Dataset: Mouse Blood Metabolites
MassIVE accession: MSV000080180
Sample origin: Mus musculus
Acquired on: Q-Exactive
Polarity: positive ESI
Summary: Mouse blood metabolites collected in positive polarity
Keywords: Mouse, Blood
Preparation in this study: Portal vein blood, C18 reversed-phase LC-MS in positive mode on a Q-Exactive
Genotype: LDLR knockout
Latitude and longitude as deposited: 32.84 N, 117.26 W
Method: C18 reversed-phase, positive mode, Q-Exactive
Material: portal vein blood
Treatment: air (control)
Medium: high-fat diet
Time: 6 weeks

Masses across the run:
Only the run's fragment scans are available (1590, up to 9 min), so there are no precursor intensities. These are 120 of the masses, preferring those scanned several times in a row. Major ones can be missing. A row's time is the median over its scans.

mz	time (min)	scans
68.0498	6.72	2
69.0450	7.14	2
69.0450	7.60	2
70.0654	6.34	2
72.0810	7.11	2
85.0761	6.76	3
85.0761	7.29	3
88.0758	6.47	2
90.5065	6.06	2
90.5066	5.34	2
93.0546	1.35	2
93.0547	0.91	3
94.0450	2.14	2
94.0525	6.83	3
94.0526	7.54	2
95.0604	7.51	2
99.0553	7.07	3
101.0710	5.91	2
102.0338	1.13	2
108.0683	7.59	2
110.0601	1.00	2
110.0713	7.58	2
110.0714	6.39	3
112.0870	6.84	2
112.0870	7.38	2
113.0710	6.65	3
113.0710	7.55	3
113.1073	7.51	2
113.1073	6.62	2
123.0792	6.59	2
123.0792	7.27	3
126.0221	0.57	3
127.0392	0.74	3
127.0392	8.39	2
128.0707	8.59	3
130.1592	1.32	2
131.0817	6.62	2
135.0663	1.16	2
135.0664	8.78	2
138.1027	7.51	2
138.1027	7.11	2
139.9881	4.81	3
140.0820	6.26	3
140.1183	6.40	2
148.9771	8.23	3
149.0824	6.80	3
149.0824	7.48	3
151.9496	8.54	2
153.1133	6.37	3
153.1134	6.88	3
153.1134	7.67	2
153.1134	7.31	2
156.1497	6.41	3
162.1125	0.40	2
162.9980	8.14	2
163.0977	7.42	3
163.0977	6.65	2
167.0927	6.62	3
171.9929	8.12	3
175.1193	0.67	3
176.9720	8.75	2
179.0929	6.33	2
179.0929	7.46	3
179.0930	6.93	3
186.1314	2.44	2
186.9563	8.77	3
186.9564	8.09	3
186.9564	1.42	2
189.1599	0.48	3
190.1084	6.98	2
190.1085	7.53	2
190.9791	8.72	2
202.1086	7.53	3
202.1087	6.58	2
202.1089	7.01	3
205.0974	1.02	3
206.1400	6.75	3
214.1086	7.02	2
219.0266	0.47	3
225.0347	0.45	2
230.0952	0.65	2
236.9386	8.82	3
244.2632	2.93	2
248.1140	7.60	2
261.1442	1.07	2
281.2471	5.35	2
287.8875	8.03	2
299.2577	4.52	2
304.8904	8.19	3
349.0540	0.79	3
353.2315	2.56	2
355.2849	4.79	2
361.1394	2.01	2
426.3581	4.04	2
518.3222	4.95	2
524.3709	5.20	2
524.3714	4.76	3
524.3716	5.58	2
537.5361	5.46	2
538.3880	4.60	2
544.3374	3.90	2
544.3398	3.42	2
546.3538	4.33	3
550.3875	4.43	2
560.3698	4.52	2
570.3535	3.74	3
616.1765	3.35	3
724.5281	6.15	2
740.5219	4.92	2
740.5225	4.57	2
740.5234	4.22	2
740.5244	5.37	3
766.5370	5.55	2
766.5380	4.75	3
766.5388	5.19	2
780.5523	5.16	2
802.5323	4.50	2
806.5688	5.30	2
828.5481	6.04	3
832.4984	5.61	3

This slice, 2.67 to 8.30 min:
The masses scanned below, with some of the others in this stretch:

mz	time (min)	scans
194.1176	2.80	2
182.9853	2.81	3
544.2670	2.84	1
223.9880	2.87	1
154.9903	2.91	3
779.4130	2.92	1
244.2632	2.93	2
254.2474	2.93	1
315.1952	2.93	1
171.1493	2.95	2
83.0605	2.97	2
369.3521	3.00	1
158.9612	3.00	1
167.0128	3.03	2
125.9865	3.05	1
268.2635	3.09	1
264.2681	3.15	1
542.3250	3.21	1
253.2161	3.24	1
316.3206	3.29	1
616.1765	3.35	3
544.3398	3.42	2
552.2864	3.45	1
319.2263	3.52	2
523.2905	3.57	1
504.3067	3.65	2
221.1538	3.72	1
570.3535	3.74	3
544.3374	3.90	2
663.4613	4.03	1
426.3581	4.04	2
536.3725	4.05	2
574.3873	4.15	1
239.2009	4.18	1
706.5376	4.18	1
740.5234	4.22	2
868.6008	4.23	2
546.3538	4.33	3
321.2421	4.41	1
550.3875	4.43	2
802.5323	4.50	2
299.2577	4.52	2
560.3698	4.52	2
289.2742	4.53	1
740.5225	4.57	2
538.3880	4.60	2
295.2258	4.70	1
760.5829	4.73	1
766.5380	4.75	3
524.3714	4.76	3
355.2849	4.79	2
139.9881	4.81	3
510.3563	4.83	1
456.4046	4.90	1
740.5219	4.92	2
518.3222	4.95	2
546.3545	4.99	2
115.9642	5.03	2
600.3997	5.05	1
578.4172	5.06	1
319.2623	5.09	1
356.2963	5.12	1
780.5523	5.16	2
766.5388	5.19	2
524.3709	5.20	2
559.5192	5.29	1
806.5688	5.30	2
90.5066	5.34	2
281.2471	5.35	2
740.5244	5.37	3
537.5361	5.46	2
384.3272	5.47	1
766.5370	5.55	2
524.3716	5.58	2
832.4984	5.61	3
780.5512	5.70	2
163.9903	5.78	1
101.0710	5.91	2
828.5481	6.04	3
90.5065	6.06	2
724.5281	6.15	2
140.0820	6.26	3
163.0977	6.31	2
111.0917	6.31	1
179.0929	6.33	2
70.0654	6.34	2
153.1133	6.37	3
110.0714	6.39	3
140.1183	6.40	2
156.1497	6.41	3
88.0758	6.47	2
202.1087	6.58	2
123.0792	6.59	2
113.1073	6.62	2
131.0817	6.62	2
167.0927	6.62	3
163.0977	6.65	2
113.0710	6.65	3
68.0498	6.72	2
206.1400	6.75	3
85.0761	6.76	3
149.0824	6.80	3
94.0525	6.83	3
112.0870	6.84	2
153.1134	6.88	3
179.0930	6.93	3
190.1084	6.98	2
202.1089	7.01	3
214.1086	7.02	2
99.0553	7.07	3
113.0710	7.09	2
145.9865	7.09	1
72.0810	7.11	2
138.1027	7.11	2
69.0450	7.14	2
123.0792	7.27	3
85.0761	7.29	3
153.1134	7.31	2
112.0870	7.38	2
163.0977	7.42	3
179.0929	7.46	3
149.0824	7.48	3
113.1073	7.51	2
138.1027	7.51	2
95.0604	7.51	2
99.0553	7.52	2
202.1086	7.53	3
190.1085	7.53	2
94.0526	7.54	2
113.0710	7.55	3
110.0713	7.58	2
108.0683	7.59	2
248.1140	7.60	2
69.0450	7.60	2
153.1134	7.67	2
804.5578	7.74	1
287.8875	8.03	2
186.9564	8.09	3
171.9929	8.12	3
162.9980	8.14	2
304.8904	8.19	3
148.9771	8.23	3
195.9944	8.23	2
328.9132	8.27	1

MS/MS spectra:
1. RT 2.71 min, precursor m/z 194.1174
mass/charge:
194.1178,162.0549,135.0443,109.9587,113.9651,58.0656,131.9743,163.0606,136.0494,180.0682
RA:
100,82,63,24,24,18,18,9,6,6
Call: Tentative composition C11H16NO2+.

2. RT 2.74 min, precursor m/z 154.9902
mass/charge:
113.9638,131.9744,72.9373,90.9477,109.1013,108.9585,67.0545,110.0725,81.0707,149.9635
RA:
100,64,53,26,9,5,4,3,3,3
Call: Reads as inorganic or metal-containing ion. Confidence 0.80.

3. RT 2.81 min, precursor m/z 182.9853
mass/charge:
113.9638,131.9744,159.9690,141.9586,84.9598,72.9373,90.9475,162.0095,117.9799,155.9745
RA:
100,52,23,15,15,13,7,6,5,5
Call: Reads as inorganic or metal-containing ion. Confidence 0.80.

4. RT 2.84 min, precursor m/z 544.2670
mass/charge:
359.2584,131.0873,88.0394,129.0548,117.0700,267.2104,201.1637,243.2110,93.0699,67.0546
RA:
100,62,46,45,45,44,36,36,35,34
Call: Tentatively the lipid LPS 20:5 (C26H42NO9P, [M+H]+). Confidence 0.69.
Annotated peaks: 359.2584 = C23H35O3+ | 243.2110 = C18H27+ | 201.1637 = C15H21+ | 129.0548 = C6H9O3+ | 117.0700 = C9H9+ | 93.0699 = C7H9+ | 88.0394 = C3H6NO2+ | 67.0546 = C5H7+

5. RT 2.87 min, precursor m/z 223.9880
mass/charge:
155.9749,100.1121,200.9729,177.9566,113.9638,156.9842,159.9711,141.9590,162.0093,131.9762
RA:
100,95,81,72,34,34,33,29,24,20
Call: Reads as inorganic or metal-containing ion. Confidence 0.80.

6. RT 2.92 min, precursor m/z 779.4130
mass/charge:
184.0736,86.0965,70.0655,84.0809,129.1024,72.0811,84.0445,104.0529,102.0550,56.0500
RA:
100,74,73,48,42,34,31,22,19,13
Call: Small ions: 102.0550 C4H8NO2+, 86.0965 C5H12N+, 84.0809 C5H10N+, 84.0445 C4H6NO+, 72.0811 C4H10N+, 70.0655 C4H8N+, 56.0500 C3H6N+. Commonly read as 84.0809 (lysine or pipecolate immonium), 84.0445 (glutamate or glutamine fragment), 70.0655 (proline immonium), though other structures fit. No confident formula. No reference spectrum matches.

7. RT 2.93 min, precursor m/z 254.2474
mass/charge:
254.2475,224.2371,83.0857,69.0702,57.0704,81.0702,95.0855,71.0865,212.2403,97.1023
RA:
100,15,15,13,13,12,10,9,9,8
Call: Ion formula C16H32NO+; adduct and structure open. Confidence 1.00.
Annotated peaks: 254.2475 = C16H32NO+ precursor | 224.2371 = C15H30N+ (loss of CH2O) | 97.1023 = C7H13+ | 95.0855 = C7H11+ | 83.0857 = C6H11+ | 81.0702 = C6H9+ | 71.0865 = C5H11+ | 69.0702 = C5H9+ | 57.0704 = C4H9+

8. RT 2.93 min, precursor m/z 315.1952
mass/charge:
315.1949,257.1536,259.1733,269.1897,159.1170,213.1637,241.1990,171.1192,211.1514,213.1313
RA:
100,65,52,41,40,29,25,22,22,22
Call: Ion formula C20H27O3+; adduct and structure open.

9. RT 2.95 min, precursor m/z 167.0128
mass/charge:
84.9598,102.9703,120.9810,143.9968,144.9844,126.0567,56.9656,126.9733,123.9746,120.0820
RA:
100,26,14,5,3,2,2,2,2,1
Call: Reads as inorganic or metal-containing ion. Confidence 0.80.

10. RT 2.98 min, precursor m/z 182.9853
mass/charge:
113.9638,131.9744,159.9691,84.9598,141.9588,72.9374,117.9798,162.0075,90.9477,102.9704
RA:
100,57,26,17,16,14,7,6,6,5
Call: Reads as inorganic or metal-containing ion. Confidence 0.80.

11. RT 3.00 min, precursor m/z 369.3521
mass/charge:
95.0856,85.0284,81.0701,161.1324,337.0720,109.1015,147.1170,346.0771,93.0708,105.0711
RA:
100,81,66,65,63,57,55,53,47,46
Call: Small ions: 161.1324 C12H17+, 147.1170 C11H15+, 109.1015 C8H13+, 95.0856 C7H11+, 93.0708 C7H9+, 85.0284 C4H5O2+, 81.0701 C6H9+. No confident formula. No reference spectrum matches.

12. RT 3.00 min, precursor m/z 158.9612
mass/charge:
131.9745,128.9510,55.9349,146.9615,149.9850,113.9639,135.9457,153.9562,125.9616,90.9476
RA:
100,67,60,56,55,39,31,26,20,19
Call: Reads as inorganic or metal-containing ion. Confidence 0.80.

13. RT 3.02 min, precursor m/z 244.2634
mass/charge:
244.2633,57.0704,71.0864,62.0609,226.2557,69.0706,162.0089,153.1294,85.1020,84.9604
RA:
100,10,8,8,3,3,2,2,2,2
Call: Ion C15H34NO+, likely [M+H]+ of C15H33NO; structure open. Confidence 0.82.
Annotated peaks: 244.2633 = C15H34NO+ precursor | 85.1020 = C6H13+ | 71.0864 = C5H11+ | 69.0706 = C5H9+ | 62.0609 = C2H8NO+ | 57.0704 = C4H9+

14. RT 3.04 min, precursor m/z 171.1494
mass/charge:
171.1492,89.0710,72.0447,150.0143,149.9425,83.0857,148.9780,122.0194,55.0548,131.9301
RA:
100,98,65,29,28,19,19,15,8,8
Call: Tentatively 3-Cyclohexyl-1,1-dimethylurea, CN(C)C(=O)NC1CCCCC1 (C9H18N2O, [M+H]+). Confidence 0.53.
Candidates for C9H18N2O [M+H]+, with the chance of each: 3-Cyclohexyl-1,1-dimethylurea, CN(C)C(=O)NC1CCCCC1: 0.53 | other: 0.47
Annotated peaks: 171.1492 = C9H19N2O+ precursor | 89.0710 = C3H9N2O+ (loss of C6H10) | 83.0857 = C6H11+ (loss of C3H8N2O) | 72.0447 = C3H6NO+ (loss of C6H13N) | 55.0548 = C4H7+

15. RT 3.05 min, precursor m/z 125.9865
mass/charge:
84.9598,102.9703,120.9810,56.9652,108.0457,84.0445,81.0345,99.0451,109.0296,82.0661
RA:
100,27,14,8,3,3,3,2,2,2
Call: Probably not a sample metabolite as such: calcium adduct ion, CaC3H4NO2+. Confidence 0.65.

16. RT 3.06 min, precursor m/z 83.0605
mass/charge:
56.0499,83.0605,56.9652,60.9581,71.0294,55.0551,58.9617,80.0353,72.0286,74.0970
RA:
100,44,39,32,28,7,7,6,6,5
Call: Tentatively Fomepizole, Cc1cn[nH]c1 (C4H6N2, [M+H]+). Confidence 0.51. Class: Azoles.
Candidates for C4H6N2 [M+H]+, with the chance of each: Fomepizole, Cc1cn[nH]c1: 0.51 | 4-methylimidazole, Cc1cnc[nH]1: 0.07 | other: 0.42
Annotated peaks: 83.0605 = C4H7N2+ precursor | 56.0499 = C3H6N+ (loss of HCN)

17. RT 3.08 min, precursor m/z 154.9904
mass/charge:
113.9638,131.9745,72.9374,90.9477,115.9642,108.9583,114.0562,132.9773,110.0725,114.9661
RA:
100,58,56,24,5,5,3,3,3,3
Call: Reads as inorganic or metal-containing ion. Confidence 0.80.

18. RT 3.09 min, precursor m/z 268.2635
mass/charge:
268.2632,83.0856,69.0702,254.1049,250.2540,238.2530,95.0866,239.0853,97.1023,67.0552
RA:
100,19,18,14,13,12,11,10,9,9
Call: Ion formula C17H34NO+; adduct and structure open. Confidence 1.00.
Annotated peaks: 268.2632 = C17H34NO+ precursor | 250.2540 = C17H32N+ (loss of H2O) | 238.2530 = C16H32N+ (loss of CH2O) | 97.1023 = C7H13+ | 95.0866 = C7H11+ | 83.0856 = C6H11+ | 69.0702 = C5H9+ | 67.0552 = C5H7+

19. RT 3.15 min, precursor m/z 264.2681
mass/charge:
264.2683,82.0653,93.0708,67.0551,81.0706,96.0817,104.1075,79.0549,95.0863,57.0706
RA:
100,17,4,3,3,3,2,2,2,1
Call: Ion formula C18H34N+; adduct and structure open. Confidence 0.99.
Annotated peaks: 264.2683 = C18H34N+ precursor | 96.0817 = C6H10N+ | 95.0863 = C7H11+ | 93.0708 = C7H9+ | 82.0653 = C5H8N+ | 81.0706 = C6H9+ | 79.0549 = C6H7+ | 67.0551 = C5H7+ | 57.0706 = C4H9+

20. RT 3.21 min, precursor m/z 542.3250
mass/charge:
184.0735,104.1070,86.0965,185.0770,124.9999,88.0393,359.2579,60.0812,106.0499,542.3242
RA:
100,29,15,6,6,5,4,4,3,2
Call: LPC 20:5, C28H48NO7P, [M+H]+; lysophosphatidylcholine by its class-specific fragments. Double-bond position and branching are not determined.
Annotated peaks: 542.3242 = C28H49NO7P+ precursor | 359.2579 = C23H35O3+ | 184.0735 = C5H15NO4P+ | 124.9999 = C2H6O4P+ | 104.1070 = C5H14NO+ | 88.0393 = C3H6NO2+ | 86.0965 = C5H12N+

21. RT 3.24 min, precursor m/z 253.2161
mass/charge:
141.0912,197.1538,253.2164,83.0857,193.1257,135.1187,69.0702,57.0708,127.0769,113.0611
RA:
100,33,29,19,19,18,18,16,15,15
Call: Ion formula C16H29O2+; adduct and structure open. Confidence 0.96.
Annotated peaks: 253.2164 = C16H29O2+ precursor | 197.1538 = C12H21O2+ (loss of C4H8) | 141.0912 = C8H13O2+ | 83.0857 = C6H11+ | 69.0702 = C5H9+ | 57.0708 = C4H9+

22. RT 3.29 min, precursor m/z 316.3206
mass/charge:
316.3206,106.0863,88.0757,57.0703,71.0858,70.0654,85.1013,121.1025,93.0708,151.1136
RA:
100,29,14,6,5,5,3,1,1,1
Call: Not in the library, but it fragments like 2,2'-(Tetradecylimino)diethanol (CCCCCCCCCCCCCCN(CCO)CCO) offset by +14.0157 = +CH2. So [M+H]+ of C19H41NO2. The formula is firmer than the structure.
Annotated peaks: 316.3206 = C19H42NO2+ precursor | 106.0863 = C4H12NO2+ | 88.0757 = C4H10NO+ | 85.1013 = C6H13+ | 71.0858 = C5H11+ | 70.0654 = C4H8N+ | 57.0703 = C4H9+

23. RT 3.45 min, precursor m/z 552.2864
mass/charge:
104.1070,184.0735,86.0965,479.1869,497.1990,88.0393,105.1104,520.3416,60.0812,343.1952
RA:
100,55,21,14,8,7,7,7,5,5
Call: Small ions: 104.1070 C5H14NO+, 88.0393 C3H6NO2+, 86.0965 C5H12N+. Commonly read as 104.1070 (choline), though other structures fit. No confident formula. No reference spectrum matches.

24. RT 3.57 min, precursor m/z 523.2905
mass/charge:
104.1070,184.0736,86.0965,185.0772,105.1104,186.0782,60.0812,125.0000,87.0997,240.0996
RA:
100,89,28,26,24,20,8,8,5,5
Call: Small ions: 104.1070 C5H14NO+, 86.0965 C5H12N+, 60.0812 C3H10N+. Commonly read as 104.1070 (choline), though other structures fit. No confident formula. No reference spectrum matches.

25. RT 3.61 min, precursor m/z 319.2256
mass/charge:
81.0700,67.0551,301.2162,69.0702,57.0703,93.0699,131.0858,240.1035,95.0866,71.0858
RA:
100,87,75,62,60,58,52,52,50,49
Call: Formula only (level 4): ion C20H31O3+; adduct uncertain.
Annotated peaks: 301.2162 = C20H29O2+ (loss of H2O) | 131.0858 = C10H11+ | 95.0866 = C7H11+ | 93.0699 = C7H9+ | 81.0700 = C6H9+ | 71.0858 = C5H11+ | 69.0702 = C5H9+ | 67.0551 = C5H7+ | 57.0703 = C4H9+

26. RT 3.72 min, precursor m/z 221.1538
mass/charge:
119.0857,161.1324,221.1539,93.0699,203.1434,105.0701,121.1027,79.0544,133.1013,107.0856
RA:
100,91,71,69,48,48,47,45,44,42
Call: Ion formula C14H21O2+; adduct and structure open. Confidence 1.00.
Annotated peaks: 221.1539 = C14H21O2+ precursor | 203.1434 = C14H19O+ (loss of H2O) | 161.1324 = C12H17+ (loss of C2H4O2) | 133.1013 = C10H13+ (loss of C4H8O2) | 119.0857 = C9H11+ | 107.0856 = C8H11+ | 105.0701 = C8H9+ | 93.0699 = C7H9+ | 79.0544 = C6H7+

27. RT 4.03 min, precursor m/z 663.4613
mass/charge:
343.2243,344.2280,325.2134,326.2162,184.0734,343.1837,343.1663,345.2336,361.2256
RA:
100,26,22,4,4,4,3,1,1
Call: Tentatively the lipid FA 20:4;O (C20H32O3, [2M+Na]+). This ion alone may not settle the call. Confidence 0.55.
Annotated peaks: 343.2243 = C20H32NaO3+ | 325.2134 = C20H30NaO2+

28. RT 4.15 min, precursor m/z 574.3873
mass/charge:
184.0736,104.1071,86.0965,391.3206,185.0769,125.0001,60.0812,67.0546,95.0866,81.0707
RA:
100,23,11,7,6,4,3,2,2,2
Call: [M+H]+ of LPC 22:3, C30H56NO7P (rule-based lipid annotation). Double-bond position and branching are not determined.
Annotated peaks: 391.3206 = C25H43O3+ | 184.0736 = C5H15NO4P+ | 125.0001 = C2H6O4P+ | 104.1071 = C5H14NO+ | 86.0965 = C5H12N+

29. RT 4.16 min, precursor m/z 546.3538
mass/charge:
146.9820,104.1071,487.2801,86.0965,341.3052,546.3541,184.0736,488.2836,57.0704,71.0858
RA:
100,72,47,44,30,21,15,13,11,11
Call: Ion formula C26H54NNaO7P+; adduct and structure open. Confidence 1.00. Class: Glycerophospholipids.
Annotated peaks: 546.3541 = C26H54NNaO7P+ precursor | 487.2801 = C23H45NaO7P+ (loss of C3H9N) | 341.3052 = C21H41O3+ | 146.9820 = C2H5NaO4P+ | 104.1071 = C5H14NO+ | 86.0965 = C5H12N+ | 71.0858 = C5H11+ | 57.0704 = C4H9+

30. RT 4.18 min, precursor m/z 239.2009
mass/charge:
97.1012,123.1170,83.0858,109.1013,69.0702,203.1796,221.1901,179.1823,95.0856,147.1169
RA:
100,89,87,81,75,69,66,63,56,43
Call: Ion formula C15H27O2+; adduct and structure open. Confidence 0.99.
Annotated peaks: 221.1901 = C15H25O+ (loss of H2O) | 203.1796 = C15H23+ (loss of 2 H2O) | 123.1170 = C9H15+ | 109.1013 = C8H13+ | 97.1012 = C7H13+ | 95.0856 = C7H11+ | 83.0858 = C6H11+ | 69.0702 = C5H9+

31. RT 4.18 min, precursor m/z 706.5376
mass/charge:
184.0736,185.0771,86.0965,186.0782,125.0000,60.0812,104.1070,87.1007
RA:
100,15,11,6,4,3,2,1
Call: [M+H]+ of PC 30:0, C38H76NO8P (rule-based lipid annotation). Only the total of carbons and double bonds is known.
Annotated peaks: 184.0736 = C5H15NO4P+ | 125.0000 = C2H6O4P+ | 86.0965 = C5H12N+

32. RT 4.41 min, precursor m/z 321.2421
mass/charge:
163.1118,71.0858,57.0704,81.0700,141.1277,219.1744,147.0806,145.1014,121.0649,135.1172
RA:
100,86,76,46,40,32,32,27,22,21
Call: Level 4: C20H33O3+.
Annotated peaks: 219.1744 = C15H23O+ | 163.1118 = C11H15O+ | 147.0806 = C10H11O+ | 145.1014 = C11H13+ | 141.1277 = C9H17O+ | 135.1172 = C10H15+ | 121.0649 = C8H9O+ | 81.0700 = C6H9+ | 71.0858 = C5H11+ | 57.0704 = C4H9+

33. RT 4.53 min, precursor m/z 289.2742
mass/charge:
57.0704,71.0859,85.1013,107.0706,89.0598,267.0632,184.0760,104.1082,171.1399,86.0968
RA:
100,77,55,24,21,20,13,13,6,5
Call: Ion C17H37O3+, likely [M+H]+ of C17H36O3; structure open. Confidence 0.95.
Candidates for C17H36O3 [M+H]+, with the chance of each: 2-(2-tridecoxyethoxy)ethanol, CCCCCCCCCCCCCOCCOCCO: 0.27 | other: 0.73
Annotated peaks: 107.0706 = C4H11O3+ | 85.1013 = C6H13+ | 71.0859 = C5H11+ | 57.0704 = C4H9+

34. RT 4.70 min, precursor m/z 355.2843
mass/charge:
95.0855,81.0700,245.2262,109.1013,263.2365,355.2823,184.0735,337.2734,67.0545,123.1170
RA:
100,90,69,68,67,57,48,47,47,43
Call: C21H38O4, [M+H]+: MG 18:2 or an isomer (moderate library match).
Annotated peaks: 355.2823 = C21H39O4+ precursor | 337.2734 = C21H37O3+ (loss of H2O) | 263.2365 = C18H31O+ (loss of C3H8O3) | 245.2262 = C18H29+ | 123.1170 = C9H15+ | 109.1013 = C8H13+ | 95.0855 = C7H11+ | 81.0700 = C6H9+

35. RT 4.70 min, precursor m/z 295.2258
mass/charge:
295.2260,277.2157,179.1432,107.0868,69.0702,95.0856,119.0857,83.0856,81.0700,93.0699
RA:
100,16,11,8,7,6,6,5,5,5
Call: Ion C18H31O3+, likely [M+H]+ of C18H30O3; structure open. Confidence 0.82.
Candidates for C18H30O3 [M+H]+, with the chance of each: 3,4-Dimethyl-5-pentyl-2-furanheptanoic acid, CCCCCc1oc(CCCCCCC(=O)O)c(C)c1C: 0.25 | 8-(5-hexylfuran-2-yl)octanoic acid, CCCCCCc1ccc(CCCCCCCC(=O)O)o1: 0.05 | other: 0.70
Annotated peaks: 295.2260 = C18H31O3+ precursor | 277.2157 = C18H29O2+ (loss of H2O) | 179.1432 = C12H19O+ | 119.0857 = C9H11+ | 95.0856 = C7H11+ | 93.0699 = C7H9+ | 83.0856 = C6H11+ | 81.0700 = C6H9+ | 69.0702 = C5H9+

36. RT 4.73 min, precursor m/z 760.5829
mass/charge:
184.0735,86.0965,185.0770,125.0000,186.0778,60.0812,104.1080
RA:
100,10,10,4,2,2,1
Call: PC 34:1, C42H82NO8P, [M+H]+; phosphatidylcholine by its class-specific fragments. Only the total of carbons and double bonds is known.
Annotated peaks: 184.0735 = C5H15NO4P+ | 125.0000 = C2H6O4P+ | 86.0965 = C5H12N+

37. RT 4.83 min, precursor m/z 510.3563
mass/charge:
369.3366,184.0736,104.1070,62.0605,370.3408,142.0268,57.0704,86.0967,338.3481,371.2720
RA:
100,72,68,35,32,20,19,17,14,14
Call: Ion formula C25H53NO7P+; adduct and structure open. Confidence 1.00. Class: Glycerophospholipids.
Annotated peaks: 369.3366 = C23H45O3+ | 184.0736 = C5H15NO4P+ | 142.0268 = C2H9NO4P+ | 104.1070 = C5H14NO+ | 86.0967 = C5H12N+ | 62.0605 = C2H8NO+ | 57.0704 = C4H9+

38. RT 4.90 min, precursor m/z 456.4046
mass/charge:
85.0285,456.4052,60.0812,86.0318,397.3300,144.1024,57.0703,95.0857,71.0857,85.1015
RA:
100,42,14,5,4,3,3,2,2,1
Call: Level 3: CAR 20:0 | C27H53NO4 | [M+H]+. Branching and the place of the chain on the backbone are not determined.
Annotated peaks: 456.4052 = C27H54NO4+ precursor | 85.0285 = C4H5O2+ | 60.0812 = C3H10N+

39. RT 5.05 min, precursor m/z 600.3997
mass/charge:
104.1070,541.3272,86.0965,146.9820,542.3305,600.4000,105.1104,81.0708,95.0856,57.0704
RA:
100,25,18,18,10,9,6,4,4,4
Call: Lipid LPC 22:1 (C30H60NO7P, [M+Na]+); chains and positions are not fixed. Confidence 0.94.
Annotated peaks: 600.4000 = C30H60NNaO7P+ precursor | 541.3272 = C27H51NaO7P+ (loss of C3H9N) | 146.9820 = C2H5NaO4P+ | 104.1070 = C5H14NO+ | 86.0965 = C5H12N+ | 81.0708 = C6H9+

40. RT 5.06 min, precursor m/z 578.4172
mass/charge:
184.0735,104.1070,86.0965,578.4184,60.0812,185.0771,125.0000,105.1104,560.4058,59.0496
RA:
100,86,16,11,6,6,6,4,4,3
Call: Appears at about the same time as scan 39, and together they fit one molecule, C30H60NO7P, as [M+Na]+ there and [M+H]+ here. [M+H]+ of LPC 22:1, C30H60NO7P (rule-based lipid annotation). The chain is known only by its carbons and double bonds.
Annotated peaks: 578.4184 = C30H61NO7P+ precursor | 184.0735 = C5H15NO4P+ | 125.0000 = C2H6O4P+ | 104.1070 = C5H14NO+ | 86.0965 = C5H12N+ | 60.0812 = C3H10N+

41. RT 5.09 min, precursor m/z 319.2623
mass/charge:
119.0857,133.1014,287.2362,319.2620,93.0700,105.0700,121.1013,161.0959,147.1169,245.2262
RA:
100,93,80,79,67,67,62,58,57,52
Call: Ion formula C21H35O2+; adduct and structure open. Confidence 1.00.
Annotated peaks: 319.2620 = C21H35O2+ precursor | 287.2362 = C20H31O+ (loss of CH4O) | 245.2262 = C18H29+ (loss of C3H6O2) | 161.0959 = C11H13O+ | 147.1169 = C11H15+ | 133.1014 = C10H13+ | 121.1013 = C9H13+ | 119.0857 = C9H11+ | 105.0700 = C8H9+ | 93.0700 = C7H9+

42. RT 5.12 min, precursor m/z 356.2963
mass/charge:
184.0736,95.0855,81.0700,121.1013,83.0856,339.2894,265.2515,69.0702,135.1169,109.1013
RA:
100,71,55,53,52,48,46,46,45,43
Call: Small ions: 135.1169 C10H15+, 121.1013 C9H13+, 109.1013 C8H13+, 95.0855 C7H11+, 83.0856 C6H11+, 81.0700 C6H9+, 69.0702 C5H9+. No confident formula. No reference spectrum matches.

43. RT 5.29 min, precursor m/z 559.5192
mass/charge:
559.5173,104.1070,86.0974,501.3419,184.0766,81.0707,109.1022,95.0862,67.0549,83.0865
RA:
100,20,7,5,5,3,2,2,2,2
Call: Tentatively N-[2-(hexadecanoylamino)ethyl]hexadecanamide, CCCCCCCCCCCCCCCC(=O)NCCNC(=O)CCCCCCCCCCCCCCC or a related isomer (C34H68N2O2, [M+Na]+). Confidence 0.58. Class: Fatty Acyls. This ion alone may not settle the call.
Annotated peaks: 559.5173 = C34H68N2NaO2+ precursor | 109.1022 = C8H13+ | 104.1070 = C5H14NO+ | 95.0862 = C7H11+ | 86.0974 = C5H12N+ | 83.0865 = C6H11+ | 81.0707 = C6H9+ | 67.0549 = C5H7+

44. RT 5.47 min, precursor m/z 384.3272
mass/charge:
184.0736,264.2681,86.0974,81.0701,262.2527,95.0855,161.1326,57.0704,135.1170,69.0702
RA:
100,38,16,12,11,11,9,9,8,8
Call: Small ions: 161.1326 C12H17+, 135.1170 C10H15+, 95.0855 C7H11+, 86.0974 C5H12N+, 81.0701 C6H9+, 69.0702 C5H9+, 57.0704 C4H9+. No confident formula. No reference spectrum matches.

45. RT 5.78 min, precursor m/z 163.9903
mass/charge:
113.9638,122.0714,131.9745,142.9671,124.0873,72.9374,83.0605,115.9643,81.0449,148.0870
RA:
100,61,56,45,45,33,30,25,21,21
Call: Probably not a sample metabolite as such: iron adduct ion, FeC5H6N3+. A better scan would help confirm this. Confidence 0.77.

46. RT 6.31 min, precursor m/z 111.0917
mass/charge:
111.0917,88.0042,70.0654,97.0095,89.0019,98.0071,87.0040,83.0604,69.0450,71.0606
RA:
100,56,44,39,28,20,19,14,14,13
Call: Ion formula C6H11N2+; adduct and structure open.

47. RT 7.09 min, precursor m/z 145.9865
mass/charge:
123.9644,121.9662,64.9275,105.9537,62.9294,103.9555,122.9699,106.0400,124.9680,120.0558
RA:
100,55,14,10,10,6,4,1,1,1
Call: Reads as inorganic or metal-containing ion. Confidence 0.80.

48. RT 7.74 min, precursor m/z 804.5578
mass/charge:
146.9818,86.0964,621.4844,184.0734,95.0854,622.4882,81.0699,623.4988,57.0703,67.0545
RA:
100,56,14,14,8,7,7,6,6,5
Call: Ion C44H80NNaO8P+, likely [M+Na]+ of C44H80NO8P; structure open. Confidence 0.74. Class: Glycerophospholipids.
Annotated peaks: 146.9818 = C2H5NaO4P+ | 95.0854 = C7H11+ | 86.0964 = C5H12N+ | 81.0699 = C6H9+ | 67.0545 = C5H7+ | 57.0703 = C4H9+

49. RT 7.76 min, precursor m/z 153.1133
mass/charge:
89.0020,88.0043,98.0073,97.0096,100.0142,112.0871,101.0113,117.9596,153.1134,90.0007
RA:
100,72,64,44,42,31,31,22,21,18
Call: Tentative composition C7H13N4+. Some main peaks are unassigned, so the spectrum may be mixed.

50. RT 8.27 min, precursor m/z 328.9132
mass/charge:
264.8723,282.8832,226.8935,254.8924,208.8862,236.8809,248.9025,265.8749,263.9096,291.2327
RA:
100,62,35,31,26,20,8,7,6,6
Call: Reads as inorganic or metal-containing ion. Confidence 0.80.

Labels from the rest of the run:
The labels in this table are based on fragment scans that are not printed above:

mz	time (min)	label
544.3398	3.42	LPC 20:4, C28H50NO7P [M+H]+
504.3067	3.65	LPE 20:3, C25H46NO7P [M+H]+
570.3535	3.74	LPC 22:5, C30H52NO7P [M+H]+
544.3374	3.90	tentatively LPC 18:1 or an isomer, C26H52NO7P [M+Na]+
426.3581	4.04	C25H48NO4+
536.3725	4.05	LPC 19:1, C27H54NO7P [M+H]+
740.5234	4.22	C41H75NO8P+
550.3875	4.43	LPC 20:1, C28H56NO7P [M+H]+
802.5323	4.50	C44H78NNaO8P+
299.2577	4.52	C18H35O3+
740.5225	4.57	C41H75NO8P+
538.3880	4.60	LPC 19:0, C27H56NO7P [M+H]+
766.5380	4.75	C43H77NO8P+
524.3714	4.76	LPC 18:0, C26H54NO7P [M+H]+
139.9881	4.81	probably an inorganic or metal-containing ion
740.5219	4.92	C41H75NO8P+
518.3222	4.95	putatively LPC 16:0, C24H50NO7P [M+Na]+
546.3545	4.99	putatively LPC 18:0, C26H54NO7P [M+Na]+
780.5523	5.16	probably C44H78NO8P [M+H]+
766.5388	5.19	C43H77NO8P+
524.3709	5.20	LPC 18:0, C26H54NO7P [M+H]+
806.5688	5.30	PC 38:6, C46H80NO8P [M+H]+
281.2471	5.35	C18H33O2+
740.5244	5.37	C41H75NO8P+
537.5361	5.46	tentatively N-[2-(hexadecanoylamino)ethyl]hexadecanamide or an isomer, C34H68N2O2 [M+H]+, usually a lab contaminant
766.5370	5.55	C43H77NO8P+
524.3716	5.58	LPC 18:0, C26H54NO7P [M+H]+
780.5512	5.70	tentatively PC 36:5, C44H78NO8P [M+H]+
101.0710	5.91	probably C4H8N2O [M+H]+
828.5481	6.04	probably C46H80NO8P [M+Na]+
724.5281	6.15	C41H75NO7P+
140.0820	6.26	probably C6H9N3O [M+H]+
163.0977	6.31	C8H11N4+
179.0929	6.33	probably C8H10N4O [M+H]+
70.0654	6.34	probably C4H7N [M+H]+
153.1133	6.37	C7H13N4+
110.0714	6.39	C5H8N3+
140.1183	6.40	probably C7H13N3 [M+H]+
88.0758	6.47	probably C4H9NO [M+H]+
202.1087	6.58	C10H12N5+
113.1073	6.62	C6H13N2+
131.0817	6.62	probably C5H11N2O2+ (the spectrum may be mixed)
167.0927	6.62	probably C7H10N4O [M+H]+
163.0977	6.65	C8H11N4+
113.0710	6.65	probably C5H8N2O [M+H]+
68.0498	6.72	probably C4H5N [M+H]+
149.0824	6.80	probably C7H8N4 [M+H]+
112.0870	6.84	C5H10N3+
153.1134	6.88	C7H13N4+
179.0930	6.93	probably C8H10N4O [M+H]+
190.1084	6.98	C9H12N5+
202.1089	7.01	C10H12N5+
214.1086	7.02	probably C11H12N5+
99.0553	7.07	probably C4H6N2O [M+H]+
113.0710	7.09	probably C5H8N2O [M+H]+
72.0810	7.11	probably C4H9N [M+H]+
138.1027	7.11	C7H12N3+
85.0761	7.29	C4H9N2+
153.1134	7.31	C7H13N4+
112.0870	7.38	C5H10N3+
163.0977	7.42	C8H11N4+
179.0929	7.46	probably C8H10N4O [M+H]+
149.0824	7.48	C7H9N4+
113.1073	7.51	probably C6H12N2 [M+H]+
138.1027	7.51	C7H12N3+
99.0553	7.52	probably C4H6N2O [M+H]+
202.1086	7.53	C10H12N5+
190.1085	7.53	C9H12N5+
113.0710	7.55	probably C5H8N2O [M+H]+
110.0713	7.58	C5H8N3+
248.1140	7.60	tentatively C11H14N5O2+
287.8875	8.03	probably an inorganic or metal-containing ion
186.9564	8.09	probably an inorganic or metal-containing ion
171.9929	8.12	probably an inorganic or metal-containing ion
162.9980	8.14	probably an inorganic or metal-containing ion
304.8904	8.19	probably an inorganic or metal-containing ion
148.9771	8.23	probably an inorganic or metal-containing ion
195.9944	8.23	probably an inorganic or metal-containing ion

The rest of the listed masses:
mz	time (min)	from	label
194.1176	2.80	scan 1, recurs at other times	tentatively C11H16NO2+ (perhaps background, or a peak's tail)
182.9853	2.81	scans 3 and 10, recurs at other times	probably an inorganic or metal-containing ion (perhaps background, or a peak's tail)
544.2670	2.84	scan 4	tentatively LPS 20:5, C26H42NO9P [M+H]+
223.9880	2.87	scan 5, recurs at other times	probably an inorganic or metal-containing ion (perhaps background, or a peak's tail)
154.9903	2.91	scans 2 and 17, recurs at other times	probably an inorganic or metal-containing ion (perhaps background, or a peak's tail)
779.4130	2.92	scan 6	unknown
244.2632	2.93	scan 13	probably C15H33NO [M+H]+
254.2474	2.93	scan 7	C16H32NO+
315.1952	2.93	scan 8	probably C20H27O3+
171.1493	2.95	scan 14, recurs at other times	tentatively 3-Cyclohexyl-1,1-dimethylurea, C9H18N2O [M+H]+ (perhaps background, or a peak's tail)
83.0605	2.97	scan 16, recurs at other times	tentatively Fomepizole, C4H6N2 [M+H]+ (perhaps background, or a peak's tail)
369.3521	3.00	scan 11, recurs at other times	unknown (perhaps background, or a peak's tail)
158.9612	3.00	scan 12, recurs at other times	probably an inorganic or metal-containing ion (perhaps background, or a peak's tail)
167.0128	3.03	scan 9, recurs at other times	probably an inorganic or metal-containing ion (perhaps background, or a peak's tail)
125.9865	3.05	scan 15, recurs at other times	probably a calcium adduct ion (perhaps background, or a peak's tail)
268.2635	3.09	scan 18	C17H34NO+
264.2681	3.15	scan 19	C18H34N+
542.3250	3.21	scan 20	LPC 20:5, C28H48NO7P [M+H]+
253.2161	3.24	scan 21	C16H29O2+
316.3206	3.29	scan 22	probably C19H41NO2 [M+H]+
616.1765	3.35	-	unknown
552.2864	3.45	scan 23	unknown
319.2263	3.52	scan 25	C20H31O3+
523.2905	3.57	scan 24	unknown
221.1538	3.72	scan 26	C14H21O2+
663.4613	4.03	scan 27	tentatively FA 20:4;O, C20H32O3 [2M+Na]+
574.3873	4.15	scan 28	LPC 22:3, C30H56NO7P [M+H]+
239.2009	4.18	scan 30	C15H27O2+
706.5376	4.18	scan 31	PC 30:0, C38H76NO8P [M+H]+
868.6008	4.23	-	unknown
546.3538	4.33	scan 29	C26H54NNaO7P+
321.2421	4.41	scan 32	C20H33O3+
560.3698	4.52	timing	probably [M+Na]+ of the molecule that gives 538.3880 (LPC 19:0)
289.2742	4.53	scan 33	probably C17H36O3 [M+H]+
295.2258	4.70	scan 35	probably C18H30O3 [M+H]+
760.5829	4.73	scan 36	PC 34:1, C42H82NO8P [M+H]+
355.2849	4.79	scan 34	tentatively MG 18:2 or an isomer, C21H38O4 [M+H]+
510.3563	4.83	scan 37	C25H53NO7P+
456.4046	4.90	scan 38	CAR 20:0, C27H53NO4 [M+H]+
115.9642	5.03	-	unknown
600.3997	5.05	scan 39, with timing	probably [M+Na]+ of the molecule that gives 578.4172 (LPC 22:1)
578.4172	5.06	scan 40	LPC 22:1, C30H60NO7P [M+H]+
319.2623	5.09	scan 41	C21H35O2+
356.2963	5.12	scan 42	unknown
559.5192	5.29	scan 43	tentatively N-[2-(hexadecanoylamino)ethyl]hexadecanamide or an isomer, C34H68N2O2 [M+Na]+, usually a lab contaminant
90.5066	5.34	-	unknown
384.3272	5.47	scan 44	unknown
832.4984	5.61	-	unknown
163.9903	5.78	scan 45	probably an iron adduct ion
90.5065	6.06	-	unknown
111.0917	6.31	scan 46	probably C6H11N2+
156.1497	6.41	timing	probably [2M+NH4]+ of the molecule that gives 70.0654 (C4H7N)
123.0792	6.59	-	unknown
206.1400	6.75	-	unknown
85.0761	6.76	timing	probably [M+NH4]+ of the molecule that gives 68.0498 (C4H5N)
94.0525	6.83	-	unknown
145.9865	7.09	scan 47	probably an inorganic or metal-containing ion
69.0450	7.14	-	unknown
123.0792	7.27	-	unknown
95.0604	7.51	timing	probably [M+H-H2O]+ of the molecule that gives 113.0710 (C5H8N2O)
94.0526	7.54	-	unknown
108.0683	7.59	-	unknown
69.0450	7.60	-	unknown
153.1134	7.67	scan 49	tentatively C7H13N4+ (the spectrum may be mixed)
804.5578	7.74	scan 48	probably C44H80NO8P [M+Na]+
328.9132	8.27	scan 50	probably an inorganic or metal-containing ion

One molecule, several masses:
- At 4.60 min, 2 masses probably come from one molecule, LPC 19:0 (C27H56NO7P): 538.3880 [M+H]+ and 560.3698 [M+Na]+.
- At 5.06 min, 2 masses probably come from one molecule, LPC 22:1 (C30H60NO7P): 578.4172 [M+H]+ and 600.3997 [M+Na]+.
- At 6.34 min, 2 masses probably come from one molecule, C4H7N: 70.0654 [M+H]+ and 156.1497 [2M+NH4]+.
- At 6.72 min, 2 masses probably come from one molecule, C4H5N: 68.0498 [M+H]+ and 85.0761 [M+NH4]+.
- At 7.55 min, 2 masses probably come from one molecule, C5H8N2O: 113.0710 [M+H]+ and 95.0604 [M+H-H2O]+.